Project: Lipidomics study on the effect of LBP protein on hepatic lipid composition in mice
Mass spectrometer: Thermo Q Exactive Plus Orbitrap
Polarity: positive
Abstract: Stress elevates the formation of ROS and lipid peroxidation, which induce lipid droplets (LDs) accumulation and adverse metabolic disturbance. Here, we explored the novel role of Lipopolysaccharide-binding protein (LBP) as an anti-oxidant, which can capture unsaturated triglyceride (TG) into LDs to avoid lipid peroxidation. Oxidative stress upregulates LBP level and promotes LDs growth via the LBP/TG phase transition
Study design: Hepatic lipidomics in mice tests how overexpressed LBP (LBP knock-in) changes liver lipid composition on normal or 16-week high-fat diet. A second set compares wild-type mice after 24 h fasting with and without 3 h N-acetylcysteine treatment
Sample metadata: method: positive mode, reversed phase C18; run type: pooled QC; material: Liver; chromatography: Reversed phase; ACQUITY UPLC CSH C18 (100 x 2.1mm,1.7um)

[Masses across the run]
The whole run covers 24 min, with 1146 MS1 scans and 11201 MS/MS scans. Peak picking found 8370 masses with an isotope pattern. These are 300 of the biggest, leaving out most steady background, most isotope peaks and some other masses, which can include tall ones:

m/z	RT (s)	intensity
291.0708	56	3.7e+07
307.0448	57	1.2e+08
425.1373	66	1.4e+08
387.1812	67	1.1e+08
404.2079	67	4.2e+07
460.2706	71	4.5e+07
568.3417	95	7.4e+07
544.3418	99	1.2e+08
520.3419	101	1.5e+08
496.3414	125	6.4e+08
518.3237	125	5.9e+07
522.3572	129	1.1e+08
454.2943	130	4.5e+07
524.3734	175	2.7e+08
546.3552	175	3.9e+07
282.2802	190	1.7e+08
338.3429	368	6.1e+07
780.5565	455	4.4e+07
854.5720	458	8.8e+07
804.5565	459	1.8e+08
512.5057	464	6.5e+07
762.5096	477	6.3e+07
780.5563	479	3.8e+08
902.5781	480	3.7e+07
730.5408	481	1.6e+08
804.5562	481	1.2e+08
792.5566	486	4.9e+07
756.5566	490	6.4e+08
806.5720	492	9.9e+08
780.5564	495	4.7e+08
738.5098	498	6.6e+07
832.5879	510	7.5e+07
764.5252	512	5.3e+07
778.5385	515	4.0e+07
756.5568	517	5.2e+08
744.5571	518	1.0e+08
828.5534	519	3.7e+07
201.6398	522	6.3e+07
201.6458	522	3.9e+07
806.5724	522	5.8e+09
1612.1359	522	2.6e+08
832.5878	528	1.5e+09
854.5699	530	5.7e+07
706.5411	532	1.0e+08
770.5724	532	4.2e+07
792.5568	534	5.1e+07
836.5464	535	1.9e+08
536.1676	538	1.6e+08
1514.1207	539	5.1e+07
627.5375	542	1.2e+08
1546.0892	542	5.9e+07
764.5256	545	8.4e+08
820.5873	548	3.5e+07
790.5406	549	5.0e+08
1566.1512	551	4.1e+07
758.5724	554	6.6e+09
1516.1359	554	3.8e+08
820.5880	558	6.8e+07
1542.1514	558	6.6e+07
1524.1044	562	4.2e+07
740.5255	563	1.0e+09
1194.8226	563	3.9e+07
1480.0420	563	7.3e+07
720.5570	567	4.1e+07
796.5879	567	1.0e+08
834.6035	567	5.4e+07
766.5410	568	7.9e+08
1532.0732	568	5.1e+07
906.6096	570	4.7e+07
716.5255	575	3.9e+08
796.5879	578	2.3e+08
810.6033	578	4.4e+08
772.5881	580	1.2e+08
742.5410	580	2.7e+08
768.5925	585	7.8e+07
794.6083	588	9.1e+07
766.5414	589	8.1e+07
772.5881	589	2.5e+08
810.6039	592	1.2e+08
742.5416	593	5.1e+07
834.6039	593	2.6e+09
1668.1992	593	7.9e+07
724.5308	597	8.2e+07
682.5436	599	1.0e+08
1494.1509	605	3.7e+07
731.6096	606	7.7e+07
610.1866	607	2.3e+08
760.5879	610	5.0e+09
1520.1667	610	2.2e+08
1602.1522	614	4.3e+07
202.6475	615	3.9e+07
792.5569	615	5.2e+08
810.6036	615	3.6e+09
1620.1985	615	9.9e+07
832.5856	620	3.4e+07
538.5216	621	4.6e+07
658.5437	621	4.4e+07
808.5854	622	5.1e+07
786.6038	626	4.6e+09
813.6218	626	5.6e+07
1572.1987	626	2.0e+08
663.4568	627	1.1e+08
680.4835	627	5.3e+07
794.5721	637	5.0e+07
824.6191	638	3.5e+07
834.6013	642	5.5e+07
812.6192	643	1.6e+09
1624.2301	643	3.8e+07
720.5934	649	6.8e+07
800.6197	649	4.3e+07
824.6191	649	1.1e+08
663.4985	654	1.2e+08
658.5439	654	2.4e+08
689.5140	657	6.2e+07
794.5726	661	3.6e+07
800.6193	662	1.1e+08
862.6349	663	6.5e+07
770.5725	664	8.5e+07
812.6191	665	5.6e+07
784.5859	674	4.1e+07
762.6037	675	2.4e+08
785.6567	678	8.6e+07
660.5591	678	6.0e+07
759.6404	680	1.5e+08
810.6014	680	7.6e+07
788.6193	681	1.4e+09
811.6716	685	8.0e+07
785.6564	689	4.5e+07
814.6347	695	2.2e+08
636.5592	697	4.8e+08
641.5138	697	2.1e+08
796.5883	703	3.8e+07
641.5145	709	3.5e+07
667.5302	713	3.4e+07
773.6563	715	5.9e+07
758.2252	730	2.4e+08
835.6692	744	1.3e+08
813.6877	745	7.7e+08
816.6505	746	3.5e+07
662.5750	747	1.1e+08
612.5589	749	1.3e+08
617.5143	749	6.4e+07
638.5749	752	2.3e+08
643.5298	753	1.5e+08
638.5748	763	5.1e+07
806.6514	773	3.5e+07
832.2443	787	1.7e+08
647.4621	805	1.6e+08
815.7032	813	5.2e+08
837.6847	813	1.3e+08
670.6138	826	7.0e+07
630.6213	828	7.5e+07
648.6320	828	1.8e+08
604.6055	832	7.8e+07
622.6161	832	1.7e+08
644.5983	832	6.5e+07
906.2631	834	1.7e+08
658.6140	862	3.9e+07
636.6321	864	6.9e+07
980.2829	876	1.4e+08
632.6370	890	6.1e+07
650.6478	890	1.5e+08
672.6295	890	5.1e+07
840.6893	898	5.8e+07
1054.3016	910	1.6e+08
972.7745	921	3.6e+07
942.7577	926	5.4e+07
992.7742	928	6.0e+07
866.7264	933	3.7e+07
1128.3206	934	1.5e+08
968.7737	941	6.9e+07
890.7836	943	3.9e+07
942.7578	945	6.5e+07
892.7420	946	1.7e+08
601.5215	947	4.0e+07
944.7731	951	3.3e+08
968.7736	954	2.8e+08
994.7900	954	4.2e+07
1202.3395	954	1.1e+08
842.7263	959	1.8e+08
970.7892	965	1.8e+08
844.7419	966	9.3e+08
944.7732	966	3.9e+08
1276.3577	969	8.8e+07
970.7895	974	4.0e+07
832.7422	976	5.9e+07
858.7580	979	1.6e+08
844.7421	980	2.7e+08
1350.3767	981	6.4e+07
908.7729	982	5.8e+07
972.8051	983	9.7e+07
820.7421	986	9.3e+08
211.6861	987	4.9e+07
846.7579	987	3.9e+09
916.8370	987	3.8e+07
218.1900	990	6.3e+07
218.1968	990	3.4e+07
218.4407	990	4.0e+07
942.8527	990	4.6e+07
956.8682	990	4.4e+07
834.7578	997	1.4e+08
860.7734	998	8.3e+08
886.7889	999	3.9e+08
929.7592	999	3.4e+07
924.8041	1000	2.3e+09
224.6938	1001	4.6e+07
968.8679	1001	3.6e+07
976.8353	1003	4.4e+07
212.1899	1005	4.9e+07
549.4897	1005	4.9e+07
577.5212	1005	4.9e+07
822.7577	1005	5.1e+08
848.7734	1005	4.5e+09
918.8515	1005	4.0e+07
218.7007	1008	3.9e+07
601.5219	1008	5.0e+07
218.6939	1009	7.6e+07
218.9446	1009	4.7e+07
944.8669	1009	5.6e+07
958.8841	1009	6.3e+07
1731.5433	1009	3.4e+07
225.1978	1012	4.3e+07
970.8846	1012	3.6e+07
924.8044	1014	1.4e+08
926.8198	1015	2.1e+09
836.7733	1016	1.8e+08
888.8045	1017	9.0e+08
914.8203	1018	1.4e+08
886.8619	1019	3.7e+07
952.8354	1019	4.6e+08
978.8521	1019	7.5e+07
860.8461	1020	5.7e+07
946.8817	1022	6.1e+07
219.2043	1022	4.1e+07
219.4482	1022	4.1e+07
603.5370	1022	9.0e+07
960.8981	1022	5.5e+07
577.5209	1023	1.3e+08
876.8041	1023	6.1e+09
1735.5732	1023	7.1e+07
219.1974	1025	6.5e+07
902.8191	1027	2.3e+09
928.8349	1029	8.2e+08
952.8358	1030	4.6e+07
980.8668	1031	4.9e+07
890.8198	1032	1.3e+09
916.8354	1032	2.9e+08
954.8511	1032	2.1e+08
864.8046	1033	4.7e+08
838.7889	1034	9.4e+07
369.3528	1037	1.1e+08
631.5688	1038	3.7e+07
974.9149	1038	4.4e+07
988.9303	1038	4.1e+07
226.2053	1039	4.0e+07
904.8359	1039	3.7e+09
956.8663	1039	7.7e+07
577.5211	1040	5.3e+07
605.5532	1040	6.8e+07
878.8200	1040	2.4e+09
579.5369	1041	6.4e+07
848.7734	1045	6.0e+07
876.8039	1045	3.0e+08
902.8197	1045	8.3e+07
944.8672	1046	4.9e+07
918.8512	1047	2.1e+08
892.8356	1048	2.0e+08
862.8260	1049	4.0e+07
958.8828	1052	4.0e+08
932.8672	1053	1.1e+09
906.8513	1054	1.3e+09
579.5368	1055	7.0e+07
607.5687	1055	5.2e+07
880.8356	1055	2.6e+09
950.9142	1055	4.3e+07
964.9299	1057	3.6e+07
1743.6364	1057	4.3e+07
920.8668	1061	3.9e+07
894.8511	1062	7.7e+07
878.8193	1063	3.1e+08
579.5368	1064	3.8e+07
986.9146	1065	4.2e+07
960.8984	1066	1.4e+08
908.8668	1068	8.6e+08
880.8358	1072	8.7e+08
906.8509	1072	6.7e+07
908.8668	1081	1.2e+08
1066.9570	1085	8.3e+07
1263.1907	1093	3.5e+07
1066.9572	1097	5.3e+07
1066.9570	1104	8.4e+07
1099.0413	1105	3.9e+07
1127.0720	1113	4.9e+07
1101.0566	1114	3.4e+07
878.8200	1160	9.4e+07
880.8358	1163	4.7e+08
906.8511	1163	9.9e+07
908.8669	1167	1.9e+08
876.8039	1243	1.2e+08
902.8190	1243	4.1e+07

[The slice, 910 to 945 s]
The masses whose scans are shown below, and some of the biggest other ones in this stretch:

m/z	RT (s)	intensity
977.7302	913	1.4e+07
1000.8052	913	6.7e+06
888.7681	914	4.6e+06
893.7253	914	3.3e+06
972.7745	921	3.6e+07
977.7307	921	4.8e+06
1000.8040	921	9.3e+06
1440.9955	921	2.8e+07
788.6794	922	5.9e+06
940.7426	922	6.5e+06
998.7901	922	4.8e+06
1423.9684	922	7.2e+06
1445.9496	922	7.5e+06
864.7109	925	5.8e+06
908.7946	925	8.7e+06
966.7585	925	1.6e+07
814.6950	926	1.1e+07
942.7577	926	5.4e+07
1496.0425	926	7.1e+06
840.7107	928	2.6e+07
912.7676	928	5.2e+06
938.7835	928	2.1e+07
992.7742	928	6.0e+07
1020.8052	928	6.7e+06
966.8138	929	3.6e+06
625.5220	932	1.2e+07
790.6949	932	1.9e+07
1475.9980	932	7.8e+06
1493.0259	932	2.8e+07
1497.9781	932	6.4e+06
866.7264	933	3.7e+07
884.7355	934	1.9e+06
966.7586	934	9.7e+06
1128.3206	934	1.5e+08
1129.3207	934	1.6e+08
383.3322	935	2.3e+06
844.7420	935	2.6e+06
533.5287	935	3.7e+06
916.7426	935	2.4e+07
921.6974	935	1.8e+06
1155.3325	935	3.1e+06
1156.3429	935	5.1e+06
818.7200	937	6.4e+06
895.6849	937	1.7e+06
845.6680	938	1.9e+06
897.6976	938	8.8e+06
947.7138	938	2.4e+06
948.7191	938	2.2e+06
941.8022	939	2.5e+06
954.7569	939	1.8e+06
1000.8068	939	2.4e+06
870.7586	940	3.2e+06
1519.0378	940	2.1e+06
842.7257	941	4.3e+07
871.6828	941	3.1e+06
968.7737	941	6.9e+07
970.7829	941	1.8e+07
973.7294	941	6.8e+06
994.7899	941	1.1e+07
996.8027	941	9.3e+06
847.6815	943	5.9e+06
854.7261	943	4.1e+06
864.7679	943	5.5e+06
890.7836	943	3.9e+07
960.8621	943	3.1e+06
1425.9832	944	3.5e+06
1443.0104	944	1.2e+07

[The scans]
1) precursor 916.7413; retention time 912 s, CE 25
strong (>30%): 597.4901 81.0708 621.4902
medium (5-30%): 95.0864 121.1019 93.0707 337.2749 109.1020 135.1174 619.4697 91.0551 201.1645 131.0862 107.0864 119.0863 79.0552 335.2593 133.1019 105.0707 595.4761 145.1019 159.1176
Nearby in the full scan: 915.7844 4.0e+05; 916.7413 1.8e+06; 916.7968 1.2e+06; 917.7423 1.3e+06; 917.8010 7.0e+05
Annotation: [M+NH4]+ of TG 56:10, C59H94O6 (rule-based lipid annotation).
Peaks: 79.0552 C6H7+ | 81.0708 C6H9+ | 91.0551 C7H7+ | 93.0707 C7H9+ | 95.0864 C7H11+ | 105.0707 C8H9+ | 107.0864 C8H11+ | 109.1020 C8H13+ | 119.0863 C9H11+ | 121.1019 C9H13+ | 131.0862 C10H11+ | 133.1019 C10H13+ | 135.1174 C10H15+ | 145.1019 C11H13+ | 159.1176 C12H15+ | 201.1645 C15H21+ | 335.2593 C21H35O3+ | 337.2749 C21H37O3+ | 595.4761 C39H63O4+ | 597.4901 C39H65O4+ | 621.4902 C41H65O4+

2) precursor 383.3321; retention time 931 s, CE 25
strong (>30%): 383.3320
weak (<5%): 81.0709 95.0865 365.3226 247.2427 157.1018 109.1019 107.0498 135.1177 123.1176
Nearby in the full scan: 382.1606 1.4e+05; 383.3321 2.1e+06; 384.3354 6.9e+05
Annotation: The ion is C27H43O+. Estimated probability 1.00.
Peaks: 81.0709 C6H9+ | 95.0865 C7H11+ | 107.0498 C7H7O+ | 109.1019 C8H13+ | 123.1176 C9H15+ | 135.1177 C10H15+ | 157.1018 C12H13+ | 365.3226 C27H41+ | 383.3320 C27H43O+ (precursor)

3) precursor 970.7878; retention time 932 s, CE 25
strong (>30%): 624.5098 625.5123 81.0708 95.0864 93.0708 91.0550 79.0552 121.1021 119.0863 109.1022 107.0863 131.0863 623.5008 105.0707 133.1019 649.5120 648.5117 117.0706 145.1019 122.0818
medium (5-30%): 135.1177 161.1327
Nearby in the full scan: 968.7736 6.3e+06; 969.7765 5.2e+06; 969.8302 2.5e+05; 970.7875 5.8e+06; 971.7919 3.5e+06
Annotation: The ion is C63H104NO6+. Estimated probability 1.00. Class: Glycerolipids.
Peaks: 79.0552 C6H7+ | 81.0708 C6H9+ | 91.0550 C7H7+ | 93.0708 C7H9+ | 95.0864 C7H11+ | 105.0707 C8H9+ | 107.0863 C8H11+ | 109.1022 C8H13+ | 117.0706 C9H9+ | 119.0863 C9H11+ | 121.1021 C9H13+ | 131.0863 C10H11+ | 133.1019 C10H13+ | 135.1177 C10H15+ | 145.1019 C11H13+ | 625.5123 C40H67NO4+• | 649.5120 C42H67NO4+•

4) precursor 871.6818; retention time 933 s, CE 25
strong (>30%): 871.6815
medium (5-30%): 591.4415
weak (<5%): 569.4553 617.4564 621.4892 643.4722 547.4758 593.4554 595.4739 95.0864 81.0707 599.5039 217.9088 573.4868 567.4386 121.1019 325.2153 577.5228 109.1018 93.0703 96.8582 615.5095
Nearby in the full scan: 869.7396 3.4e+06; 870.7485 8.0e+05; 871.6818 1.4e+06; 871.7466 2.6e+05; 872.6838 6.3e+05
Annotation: C55H92NaO6+; most likely C55H92O6 as [M+Na]+. No structure assigned. Estimated probability 0.86. Class: Glycerolipids.
Peaks: 81.0707 C6H9+ | 93.0703 C7H9+ | 95.0864 C7H11+ | 109.1018 C8H13+ | 121.1019 C9H13+ | 325.2153 C20H30NaO2+ | 591.4415 C37H60NaO4+ | 595.4739 C37H64NaO4+ | 599.5039 C37H68NaO4+ | 617.4564 C39H62NaO4+ | 621.4892 C39H66NaO4+ | 643.4722 C41H64NaO4+ | 871.6815 C55H92NaO6+ (precursor)

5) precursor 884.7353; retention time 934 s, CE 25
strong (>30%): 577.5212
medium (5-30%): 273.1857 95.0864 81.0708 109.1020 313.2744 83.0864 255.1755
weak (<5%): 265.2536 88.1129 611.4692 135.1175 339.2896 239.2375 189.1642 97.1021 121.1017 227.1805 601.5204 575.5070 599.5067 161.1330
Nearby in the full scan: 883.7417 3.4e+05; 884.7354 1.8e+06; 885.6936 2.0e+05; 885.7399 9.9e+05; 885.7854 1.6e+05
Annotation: Level 4: C55H94O7 | [M+NH4]+.
Peaks: 81.0708 C6H9+ | 83.0864 C6H11+ | 95.0864 C7H11+ | 109.1020 C8H13+ | 255.1755 C18H23O+ | 265.2536 C18H33O+ | 577.5212 C37H69O4+ | 611.4692 C39H63O5+

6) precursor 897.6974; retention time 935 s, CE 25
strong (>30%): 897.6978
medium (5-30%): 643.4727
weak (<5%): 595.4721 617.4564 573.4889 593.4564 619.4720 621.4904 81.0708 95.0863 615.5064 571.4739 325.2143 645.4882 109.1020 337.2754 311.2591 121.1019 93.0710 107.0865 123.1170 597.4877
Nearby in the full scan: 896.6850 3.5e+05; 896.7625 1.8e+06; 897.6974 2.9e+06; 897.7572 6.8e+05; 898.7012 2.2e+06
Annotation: Tentative composition C57H94NaO6+.
Peaks: 81.0708 C6H9+ | 93.0710 C7H9+ | 95.0863 C7H11+ | 107.0865 C8H11+ | 109.1020 C8H13+ | 121.1019 C9H13+ | 123.1170 C9H15+ | 311.2591 C17H36NaO3+ | 571.4739 C35H64NaO4+ | 573.4889 C35H66NaO4+ | 593.4564 C37H62NaO4+ | 595.4721 C37H64NaO4+ | 597.4877 C37H66NaO4+ | 617.4564 C39H62NaO4+ | 619.4720 C39H64NaO4+ | 643.4727 C41H64NaO4+ | 645.4882 C41H66NaO4+ | 897.6978 C57H94NaO6+ (precursor)

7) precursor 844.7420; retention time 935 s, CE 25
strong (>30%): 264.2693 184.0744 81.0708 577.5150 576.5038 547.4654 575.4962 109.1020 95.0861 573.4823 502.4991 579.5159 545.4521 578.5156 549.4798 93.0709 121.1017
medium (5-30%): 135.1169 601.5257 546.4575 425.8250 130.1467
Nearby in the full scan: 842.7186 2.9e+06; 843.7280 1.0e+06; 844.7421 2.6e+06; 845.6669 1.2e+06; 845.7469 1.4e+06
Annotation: Low-mass fragments fit 121.1017 C9H13+, 109.1020 C8H13+, 95.0861 C7H11+, 93.0709 C7H9+, 81.0708 C6H9+. Formula: undetermined. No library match.

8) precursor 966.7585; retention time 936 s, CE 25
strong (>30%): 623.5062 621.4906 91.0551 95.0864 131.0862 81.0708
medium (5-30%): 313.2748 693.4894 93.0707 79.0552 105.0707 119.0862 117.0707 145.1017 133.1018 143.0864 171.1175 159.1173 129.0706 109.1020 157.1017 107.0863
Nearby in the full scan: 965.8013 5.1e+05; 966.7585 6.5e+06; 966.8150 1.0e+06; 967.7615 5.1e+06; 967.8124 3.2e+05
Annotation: C63H100NO6+; most likely C63H96O6 as [M+NH4]+. No structure assigned. Estimated probability 0.95.
Peaks: 79.0552 C6H7+ | 81.0708 C6H9+ | 91.0551 C7H7+ | 93.0707 C7H9+ | 95.0864 C7H11+ | 105.0707 C8H9+ | 107.0863 C8H11+ | 109.1020 C8H13+ | 117.0707 C9H9+ | 119.0862 C9H11+ | 129.0706 C10H9+ | 131.0862 C10H11+ | 133.1018 C10H13+ | 143.0864 C11H11+ | 145.1017 C11H13+ | 157.1017 C12H13+ | 159.1173 C12H15+ | 171.1175 C13H15+ | 621.4906 C41H65O4+ | 623.5062 C41H67O4+

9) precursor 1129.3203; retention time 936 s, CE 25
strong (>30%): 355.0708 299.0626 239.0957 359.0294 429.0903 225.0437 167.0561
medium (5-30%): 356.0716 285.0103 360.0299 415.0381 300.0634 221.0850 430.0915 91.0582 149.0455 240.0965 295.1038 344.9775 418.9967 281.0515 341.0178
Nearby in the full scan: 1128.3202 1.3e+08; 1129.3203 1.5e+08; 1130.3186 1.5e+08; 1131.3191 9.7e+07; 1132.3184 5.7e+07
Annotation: Likely siloxane background ion. Estimated probability 0.95.

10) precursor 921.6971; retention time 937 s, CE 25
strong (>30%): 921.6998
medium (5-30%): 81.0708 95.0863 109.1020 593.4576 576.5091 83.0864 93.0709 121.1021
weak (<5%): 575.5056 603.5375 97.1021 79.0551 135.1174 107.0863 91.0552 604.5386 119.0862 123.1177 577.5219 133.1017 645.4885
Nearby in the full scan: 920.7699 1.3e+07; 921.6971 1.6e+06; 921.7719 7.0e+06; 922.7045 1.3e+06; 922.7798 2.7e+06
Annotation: This mass peaks at the same time as that of scan 1, and the two masses fit one molecule, C59H94O6, as [M+NH4]+ there and [M+Na]+ here. Going by this scan only: Low-mass fragments fit 135.1174 C10H15+, 133.1017 C10H13+, 123.1177 C9H15+, 121.1021 C9H13+, 119.0862 C9H11+, 109.1020 C8H13+, 107.0863 C8H11+, 97.1021 C7H13+, 95.0863 C7H11+, 93.0709 C7H9+, 91.0552 C7H7+, 83.0864 C6H11+, 81.0708 C6H9+, 79.0551 C6H7+. Formula: undetermined. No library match. The spectrum may be mixed.

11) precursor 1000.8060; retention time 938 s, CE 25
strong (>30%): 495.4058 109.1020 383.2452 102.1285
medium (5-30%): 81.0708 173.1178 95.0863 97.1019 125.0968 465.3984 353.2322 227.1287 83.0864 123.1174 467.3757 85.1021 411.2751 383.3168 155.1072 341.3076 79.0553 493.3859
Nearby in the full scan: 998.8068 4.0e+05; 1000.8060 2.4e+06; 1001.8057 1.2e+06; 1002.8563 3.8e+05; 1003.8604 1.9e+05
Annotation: Tentative composition C59H112NNaO7P+. This ion alone may not settle the call. Estimated probability 0.55.
Peaks: 79.0553 C6H7+ | 81.0708 C6H9+ | 83.0864 C6H11+ | 85.1021 C6H13+ | 95.0863 C7H11+ | 97.1019 C7H13+ | 102.1285 C6H16N+ | 109.1020 C8H13+ | 123.1174 C9H15+ | 125.0968 C8H13O+ | 155.1072 C9H15O2+ | 173.1178 C9H17O3+ | 227.1287 C12H19O4+ | 341.3076 C21H41O3+ | 383.3168 C21H44NaO4+ | 465.3984 C29H53O4+

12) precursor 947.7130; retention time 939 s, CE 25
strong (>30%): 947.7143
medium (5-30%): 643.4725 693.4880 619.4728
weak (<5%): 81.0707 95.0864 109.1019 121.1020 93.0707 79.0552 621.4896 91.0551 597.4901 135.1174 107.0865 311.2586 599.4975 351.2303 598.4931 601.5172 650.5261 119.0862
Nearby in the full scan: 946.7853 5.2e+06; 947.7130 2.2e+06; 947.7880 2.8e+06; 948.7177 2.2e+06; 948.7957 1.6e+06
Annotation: Tentative composition C61H96NaO6+. The spectrum may be mixed.
Peaks: 79.0552 C6H7+ | 81.0707 C6H9+ | 91.0551 C7H7+ | 93.0707 C7H9+ | 95.0864 C7H11+ | 107.0865 C8H11+ | 109.1019 C8H13+ | 119.0862 C9H11+ | 121.1020 C9H13+ | 135.1174 C10H15+ | 311.2586 C17H36NaO3+ | 619.4728 C39H64NaO4+ | 621.4896 C39H66NaO4+ | 643.4725 C41H64NaO4+ | 693.4880 C45H66NaO4+ | 947.7143 C61H96NaO6+ (precursor)

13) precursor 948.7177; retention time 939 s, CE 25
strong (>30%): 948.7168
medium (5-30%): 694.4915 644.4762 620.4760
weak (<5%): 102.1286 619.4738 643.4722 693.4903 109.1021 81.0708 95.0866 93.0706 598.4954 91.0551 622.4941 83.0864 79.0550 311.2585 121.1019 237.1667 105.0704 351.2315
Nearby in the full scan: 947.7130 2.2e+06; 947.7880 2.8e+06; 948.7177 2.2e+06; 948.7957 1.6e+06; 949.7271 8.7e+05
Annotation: The ion is C61H96NaO6+. What was isolated is the M+1 isotope of that ion. Estimated probability 0.93.

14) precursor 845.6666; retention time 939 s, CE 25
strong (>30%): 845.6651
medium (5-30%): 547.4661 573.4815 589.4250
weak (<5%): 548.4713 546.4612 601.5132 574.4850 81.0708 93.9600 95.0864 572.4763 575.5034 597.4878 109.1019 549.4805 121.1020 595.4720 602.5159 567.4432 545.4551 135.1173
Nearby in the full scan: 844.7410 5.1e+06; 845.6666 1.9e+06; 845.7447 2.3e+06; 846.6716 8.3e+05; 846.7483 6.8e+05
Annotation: The ion is C53H90NaO6+. A better scan would help confirm this. The spectrum may be mixed.

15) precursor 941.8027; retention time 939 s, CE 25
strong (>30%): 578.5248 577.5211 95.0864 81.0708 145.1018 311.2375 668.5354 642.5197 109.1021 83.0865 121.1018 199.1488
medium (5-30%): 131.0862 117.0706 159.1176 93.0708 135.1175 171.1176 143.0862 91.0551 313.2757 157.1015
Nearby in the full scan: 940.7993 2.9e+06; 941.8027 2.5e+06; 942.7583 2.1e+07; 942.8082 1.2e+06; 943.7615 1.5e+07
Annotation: Low-mass fragments fit 171.1176 C13H15+, 159.1176 C12H15+, 145.1018 C11H13+, 143.0862 C11H11+, 135.1175 C10H15+, 131.0862 C10H11+, 121.1018 C9H13+, 117.0706 C9H9+, 109.1021 C8H13+, 95.0864 C7H11+, 93.0708 C7H9+, 91.0551 C7H7+, 83.0865 C6H11+, 81.0708 C6H9+. Formula: undetermined. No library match.

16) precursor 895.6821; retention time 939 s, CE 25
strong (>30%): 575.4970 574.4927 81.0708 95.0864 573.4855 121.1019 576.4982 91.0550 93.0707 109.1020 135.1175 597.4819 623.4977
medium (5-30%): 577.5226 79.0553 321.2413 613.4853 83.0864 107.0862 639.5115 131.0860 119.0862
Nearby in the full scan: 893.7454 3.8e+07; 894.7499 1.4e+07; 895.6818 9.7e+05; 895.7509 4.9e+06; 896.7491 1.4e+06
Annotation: The ion is C57H92NaO6+. Estimated probability 0.91. Class: Glycerolipids. A better scan would help confirm this. The spectrum may be mixed.
Peaks: 79.0553 C6H7+ | 81.0708 C6H9+ | 83.0864 C6H11+ | 91.0550 C7H7+ | 93.0707 C7H9+ | 95.0864 C7H11+ | 107.0862 C8H11+ | 109.1020 C8H13+ | 119.0862 C9H11+ | 121.1019 C9H13+ | 131.0860 C10H11+ | 135.1175 C10H15+ | 321.2413 C18H34NaO3+

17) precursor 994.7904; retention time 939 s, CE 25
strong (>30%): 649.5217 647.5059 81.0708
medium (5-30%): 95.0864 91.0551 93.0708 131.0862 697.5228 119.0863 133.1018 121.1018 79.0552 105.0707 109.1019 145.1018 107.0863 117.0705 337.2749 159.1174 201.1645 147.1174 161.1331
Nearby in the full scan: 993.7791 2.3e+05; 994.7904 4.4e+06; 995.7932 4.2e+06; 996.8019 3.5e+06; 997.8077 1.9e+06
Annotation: Lipid: TG 62:13 (C65H100O6, [M+NH4]+).
Peaks: 79.0552 C6H7+ | 81.0708 C6H9+ | 91.0551 C7H7+ | 93.0708 C7H9+ | 95.0864 C7H11+ | 105.0707 C8H9+ | 107.0863 C8H11+ | 109.1019 C8H13+ | 117.0705 C9H9+ | 119.0863 C9H11+ | 121.1018 C9H13+ | 131.0862 C10H11+ | 133.1018 C10H13+ | 145.1018 C11H13+ | 147.1174 C11H15+ | 159.1174 C12H15+ | 161.1331 C12H17+ | 201.1645 C15H21+ | 337.2749 C21H37O3+ | 647.5059 C43H67O4+ | 649.5217 C43H69O4+ | 697.5228 C47H69O4+

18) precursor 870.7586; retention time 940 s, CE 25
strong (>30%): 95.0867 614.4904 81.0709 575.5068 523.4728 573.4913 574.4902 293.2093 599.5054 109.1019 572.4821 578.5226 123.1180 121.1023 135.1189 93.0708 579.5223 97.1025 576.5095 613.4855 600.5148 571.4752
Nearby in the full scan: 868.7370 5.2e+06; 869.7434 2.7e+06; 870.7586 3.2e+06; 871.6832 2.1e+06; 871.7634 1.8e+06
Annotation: The ion is C55H100NO6+. Estimated probability 0.98. Class: Glycerolipids.
Peaks: 81.0709 C6H9+ | 93.0708 C7H9+ | 95.0867 C7H11+ | 97.1025 C7H13+ | 109.1019 C8H13+ | 121.1023 C9H13+ | 123.1180 C9H15+ | 135.1189 C10H15+ | 571.4752 C37H63O4+ | 572.4821 C37H64O4+• | 573.4913 C37H65O4+ | 575.5068 C37H67O4+ | 600.5148 C39H68O4+• | 613.4855 C39H65O5+

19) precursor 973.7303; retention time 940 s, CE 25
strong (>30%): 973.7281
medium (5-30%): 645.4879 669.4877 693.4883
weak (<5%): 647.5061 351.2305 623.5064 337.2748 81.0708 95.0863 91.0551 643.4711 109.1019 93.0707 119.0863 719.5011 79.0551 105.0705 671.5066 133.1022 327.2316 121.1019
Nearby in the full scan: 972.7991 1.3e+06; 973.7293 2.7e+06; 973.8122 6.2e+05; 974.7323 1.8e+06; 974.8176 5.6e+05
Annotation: C63H98NaO6+; most likely C63H98O6 as [M+Na]+. No structure assigned. Estimated probability 0.94.
Peaks: 79.0551 C6H7+ | 81.0708 C6H9+ | 91.0551 C7H7+ | 93.0707 C7H9+ | 95.0863 C7H11+ | 105.0705 C8H9+ | 109.1019 C8H13+ | 119.0863 C9H11+ | 121.1019 C9H13+ | 133.1022 C10H13+ | 327.2316 C20H32NaO2+ | 337.2748 C19H38NaO3+ | 645.4879 C41H66NaO4+ | 669.4877 C43H66NaO4+ | 693.4883 C45H66NaO4+ | 973.7281 C63H98NaO6+ (precursor)

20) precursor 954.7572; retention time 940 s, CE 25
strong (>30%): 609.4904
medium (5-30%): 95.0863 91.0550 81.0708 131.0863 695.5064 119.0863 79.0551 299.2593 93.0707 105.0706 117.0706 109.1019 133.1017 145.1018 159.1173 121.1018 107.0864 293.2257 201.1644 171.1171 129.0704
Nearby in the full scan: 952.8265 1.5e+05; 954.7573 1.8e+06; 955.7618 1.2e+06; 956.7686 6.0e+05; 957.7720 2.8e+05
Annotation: triacylglycerol; TG 59:12; C62H96O6; [M+NH4]+.
Peaks: 79.0551 C6H7+ | 81.0708 C6H9+ | 91.0550 C7H7+ | 93.0707 C7H9+ | 95.0863 C7H11+ | 105.0706 C8H9+ | 107.0864 C8H11+ | 109.1019 C8H13+ | 117.0706 C9H9+ | 119.0863 C9H11+ | 121.1018 C9H13+ | 129.0704 C10H9+ | 131.0863 C10H11+ | 133.1017 C10H13+ | 145.1018 C11H13+ | 159.1173 C12H15+ | 201.1644 C15H21+ | 299.2593 C18H35O3+ | 609.4904 C40H65O4+ | 695.5064 C47H67O4+

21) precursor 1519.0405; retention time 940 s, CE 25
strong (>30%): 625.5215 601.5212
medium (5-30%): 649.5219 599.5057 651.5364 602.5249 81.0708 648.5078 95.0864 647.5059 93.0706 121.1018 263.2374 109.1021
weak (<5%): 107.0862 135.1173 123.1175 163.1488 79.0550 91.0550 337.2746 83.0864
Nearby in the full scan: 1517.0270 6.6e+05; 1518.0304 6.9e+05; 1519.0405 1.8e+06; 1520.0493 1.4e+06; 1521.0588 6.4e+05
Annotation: Tentative composition C85H148NO17P2+. What was isolated is the M+2 isotope of that ion.

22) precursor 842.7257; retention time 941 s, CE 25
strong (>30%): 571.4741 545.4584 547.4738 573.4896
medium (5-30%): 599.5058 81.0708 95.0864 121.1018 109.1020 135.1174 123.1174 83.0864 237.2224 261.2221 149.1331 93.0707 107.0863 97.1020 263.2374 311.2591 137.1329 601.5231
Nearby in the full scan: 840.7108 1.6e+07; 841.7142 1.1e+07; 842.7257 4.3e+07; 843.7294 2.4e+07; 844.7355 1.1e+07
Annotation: Level 3: TG 50:5 | C53H92O6 | [M+NH4]+.
Peaks: 81.0708 C6H9+ | 83.0864 C6H11+ | 93.0707 C7H9+ | 95.0864 C7H11+ | 97.1020 C7H13+ | 107.0863 C8H11+ | 109.1020 C8H13+ | 121.1018 C9H13+ | 123.1174 C9H15+ | 135.1174 C10H15+ | 137.1329 C10H17+ | 149.1331 C11H17+ | 237.2224 C16H29O+ | 545.4584 C35H61O4+ | 599.5058 C39H67O4+ | 601.5231 C39H69O4+

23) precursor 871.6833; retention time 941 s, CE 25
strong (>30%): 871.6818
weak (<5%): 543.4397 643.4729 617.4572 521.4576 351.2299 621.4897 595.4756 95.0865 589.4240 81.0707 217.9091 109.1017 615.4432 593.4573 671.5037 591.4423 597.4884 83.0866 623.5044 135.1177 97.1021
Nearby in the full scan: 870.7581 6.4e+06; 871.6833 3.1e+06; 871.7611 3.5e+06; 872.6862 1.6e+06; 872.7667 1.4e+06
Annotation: The ion is C55H92NaO6+. Estimated probability 0.96. Class: Glycerolipids. The spectrum may be mixed.
Peaks: 81.0707 C6H9+ | 83.0866 C6H11+ | 95.0865 C7H11+ | 97.1021 C7H13+ | 109.1017 C8H13+ | 135.1177 C10H15+ | 521.4576 C31H62NaO4+ | 591.4423 C37H60NaO4+ | 593.4573 C37H62NaO4+ | 597.4884 C37H66NaO4+ | 615.4432 C39H60NaO4+ | 617.4572 C39H62NaO4+ | 621.4897 C39H66NaO4+ | 623.5044 C39H68NaO4+ | 643.4729 C41H64NaO4+ | 671.5037 C43H68NaO4+ | 871.6818 C55H92NaO6+ (precursor)

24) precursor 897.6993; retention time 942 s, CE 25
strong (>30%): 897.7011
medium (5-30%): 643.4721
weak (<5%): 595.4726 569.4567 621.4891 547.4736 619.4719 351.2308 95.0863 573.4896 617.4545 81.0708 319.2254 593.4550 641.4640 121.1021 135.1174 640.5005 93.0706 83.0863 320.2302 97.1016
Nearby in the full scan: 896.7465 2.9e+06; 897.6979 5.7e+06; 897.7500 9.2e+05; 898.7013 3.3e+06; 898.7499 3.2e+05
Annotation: C57H94NaO6+; most likely C57H94O6 as [M+Na]+. No structure assigned. Estimated probability 0.90. Class: Glycerolipids. A better scan would help confirm this.
Peaks: 81.0708 C6H9+ | 83.0863 C6H11+ | 93.0706 C7H9+ | 95.0863 C7H11+ | 97.1016 C7H13+ | 121.1021 C9H13+ | 135.1174 C10H15+ | 351.2308 C22H32NaO2+ | 547.4736 C33H64NaO4+ | 569.4567 C35H62NaO4+ | 573.4896 C35H66NaO4+ | 595.4726 C37H64NaO4+ | 621.4891 C39H66NaO4+ | 643.4721 C41H64NaO4+ | 897.7011 C57H94NaO6+ (precursor)

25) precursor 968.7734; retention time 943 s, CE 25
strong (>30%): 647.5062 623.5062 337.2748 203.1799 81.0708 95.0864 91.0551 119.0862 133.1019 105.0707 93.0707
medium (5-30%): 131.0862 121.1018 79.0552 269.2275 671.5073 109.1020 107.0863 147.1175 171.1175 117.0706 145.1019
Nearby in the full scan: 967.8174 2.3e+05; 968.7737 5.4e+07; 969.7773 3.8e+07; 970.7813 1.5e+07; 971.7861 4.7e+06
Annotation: Comes out with scan 19, and the two masses fit one molecule, C63H98O6, as [M+Na]+ there and [M+NH4]+ here. Lipid: TG 60:12 (C63H98O6, [M+NH4]+).
Peaks: 79.0552 C6H7+ | 81.0708 C6H9+ | 91.0551 C7H7+ | 93.0707 C7H9+ | 95.0864 C7H11+ | 105.0707 C8H9+ | 107.0863 C8H11+ | 109.1020 C8H13+ | 117.0706 C9H9+ | 119.0862 C9H11+ | 121.1018 C9H13+ | 131.0862 C10H11+ | 133.1019 C10H13+ | 145.1019 C11H13+ | 147.1175 C11H15+ | 171.1175 C13H15+ | 269.2275 C20H29+ | 623.5062 C41H67O4+ | 647.5062 C43H67O4+ | 671.5073 C45H67O4+

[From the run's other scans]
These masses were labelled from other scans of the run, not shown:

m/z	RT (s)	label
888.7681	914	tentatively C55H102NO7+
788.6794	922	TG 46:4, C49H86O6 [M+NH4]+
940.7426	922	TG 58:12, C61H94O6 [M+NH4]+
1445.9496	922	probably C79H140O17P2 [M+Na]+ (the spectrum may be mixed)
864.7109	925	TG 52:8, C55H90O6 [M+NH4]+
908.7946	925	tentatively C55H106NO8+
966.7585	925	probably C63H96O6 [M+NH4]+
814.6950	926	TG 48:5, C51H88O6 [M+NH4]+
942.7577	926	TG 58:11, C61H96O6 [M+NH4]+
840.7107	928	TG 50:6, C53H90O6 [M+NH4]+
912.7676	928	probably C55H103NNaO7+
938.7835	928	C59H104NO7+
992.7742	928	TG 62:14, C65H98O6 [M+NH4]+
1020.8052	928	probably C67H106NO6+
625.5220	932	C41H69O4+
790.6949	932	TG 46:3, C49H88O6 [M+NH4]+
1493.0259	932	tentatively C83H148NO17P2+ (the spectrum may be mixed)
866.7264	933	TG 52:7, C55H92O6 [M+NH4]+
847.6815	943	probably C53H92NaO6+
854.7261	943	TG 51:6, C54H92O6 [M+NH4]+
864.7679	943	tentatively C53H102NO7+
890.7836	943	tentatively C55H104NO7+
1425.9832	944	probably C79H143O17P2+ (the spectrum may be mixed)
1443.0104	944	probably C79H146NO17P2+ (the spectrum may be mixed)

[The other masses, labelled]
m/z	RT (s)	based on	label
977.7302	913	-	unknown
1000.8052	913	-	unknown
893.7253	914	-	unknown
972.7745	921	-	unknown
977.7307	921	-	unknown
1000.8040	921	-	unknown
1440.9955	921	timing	probably [M+NH4]+ of the molecule that gives 1445.9496 (C79H140O17P2)
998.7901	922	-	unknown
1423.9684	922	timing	probably [M+H]+ of the molecule that gives 1445.9496 (C79H140O17P2)
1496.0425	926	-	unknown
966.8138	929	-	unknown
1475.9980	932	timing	probably [M+H]+ of the molecule that gives 1493.0259 (tentatively C83H144O17P2)
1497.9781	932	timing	probably [M+Na]+ of the molecule that gives 1493.0259 (tentatively C83H144O17P2)
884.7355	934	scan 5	probably C55H94O7 [M+NH4]+
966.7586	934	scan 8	probably C63H96O6 [M+NH4]+
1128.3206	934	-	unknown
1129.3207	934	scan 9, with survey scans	probably an isotope peak of 1128.3206
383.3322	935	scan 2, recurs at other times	C27H43O+ (perhaps background, or a peak's tail)
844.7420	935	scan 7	unknown
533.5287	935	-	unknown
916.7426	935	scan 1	TG 56:10, C59H94O6 [M+NH4]+
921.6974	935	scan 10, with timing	probably [M+Na]+ of the molecule that gives 916.7426 (TG 56:10)
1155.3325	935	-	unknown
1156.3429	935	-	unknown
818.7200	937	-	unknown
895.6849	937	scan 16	probably C57H92NaO6+ (the spectrum may be mixed)
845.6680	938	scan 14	probably C53H90NaO6+ (the spectrum may be mixed)
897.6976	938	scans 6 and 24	probably C57H94O6 [M+Na]+
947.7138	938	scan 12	tentatively C61H96NaO6+ (the spectrum may be mixed)
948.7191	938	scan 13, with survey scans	probably an isotope peak of 947.7138
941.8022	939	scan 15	unknown
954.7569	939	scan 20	TG 59:12, C62H96O6 [M+NH4]+
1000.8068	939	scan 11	tentatively C59H112NNaO7P+
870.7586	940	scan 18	C55H100NO6+
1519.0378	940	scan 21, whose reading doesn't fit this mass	unknown
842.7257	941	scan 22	TG 50:5, C53H92O6 [M+NH4]+
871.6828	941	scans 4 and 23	probably C55H92O6 [M+Na]+
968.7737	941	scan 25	TG 60:12, C63H98O6 [M+NH4]+
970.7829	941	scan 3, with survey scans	probably an isotope peak of 968.7737, and not the ion that its scan alone suggests
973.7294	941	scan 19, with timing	probably [M+Na]+ of the molecule that gives 968.7737 (TG 60:12)
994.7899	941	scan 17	TG 62:13, C65H100O6 [M+NH4]+
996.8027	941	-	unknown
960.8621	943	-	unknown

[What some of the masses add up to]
- At 922 s, 3 masses probably come from one molecule, C79H140O17P2: 1445.9496 [M+Na]+, 1423.9684 [M+H]+ and 1440.9955 [M+NH4]+.
- At 932 s, 3 masses probably come from one molecule, C83H144O17P2: 1493.0259 [M+NH4]+, 1475.9980 [M+H]+ and 1497.9781 [M+Na]+.
- At 935 s, 2 masses probably come from one molecule, TG 56:10 (C59H94O6): 916.7426 [M+NH4]+ and 921.6974 [M+Na]+.
- At 941 s, 2 masses probably come from one molecule, TG 60:12 (C63H98O6): 968.7737 [M+NH4]+ and 973.7294 [M+Na]+.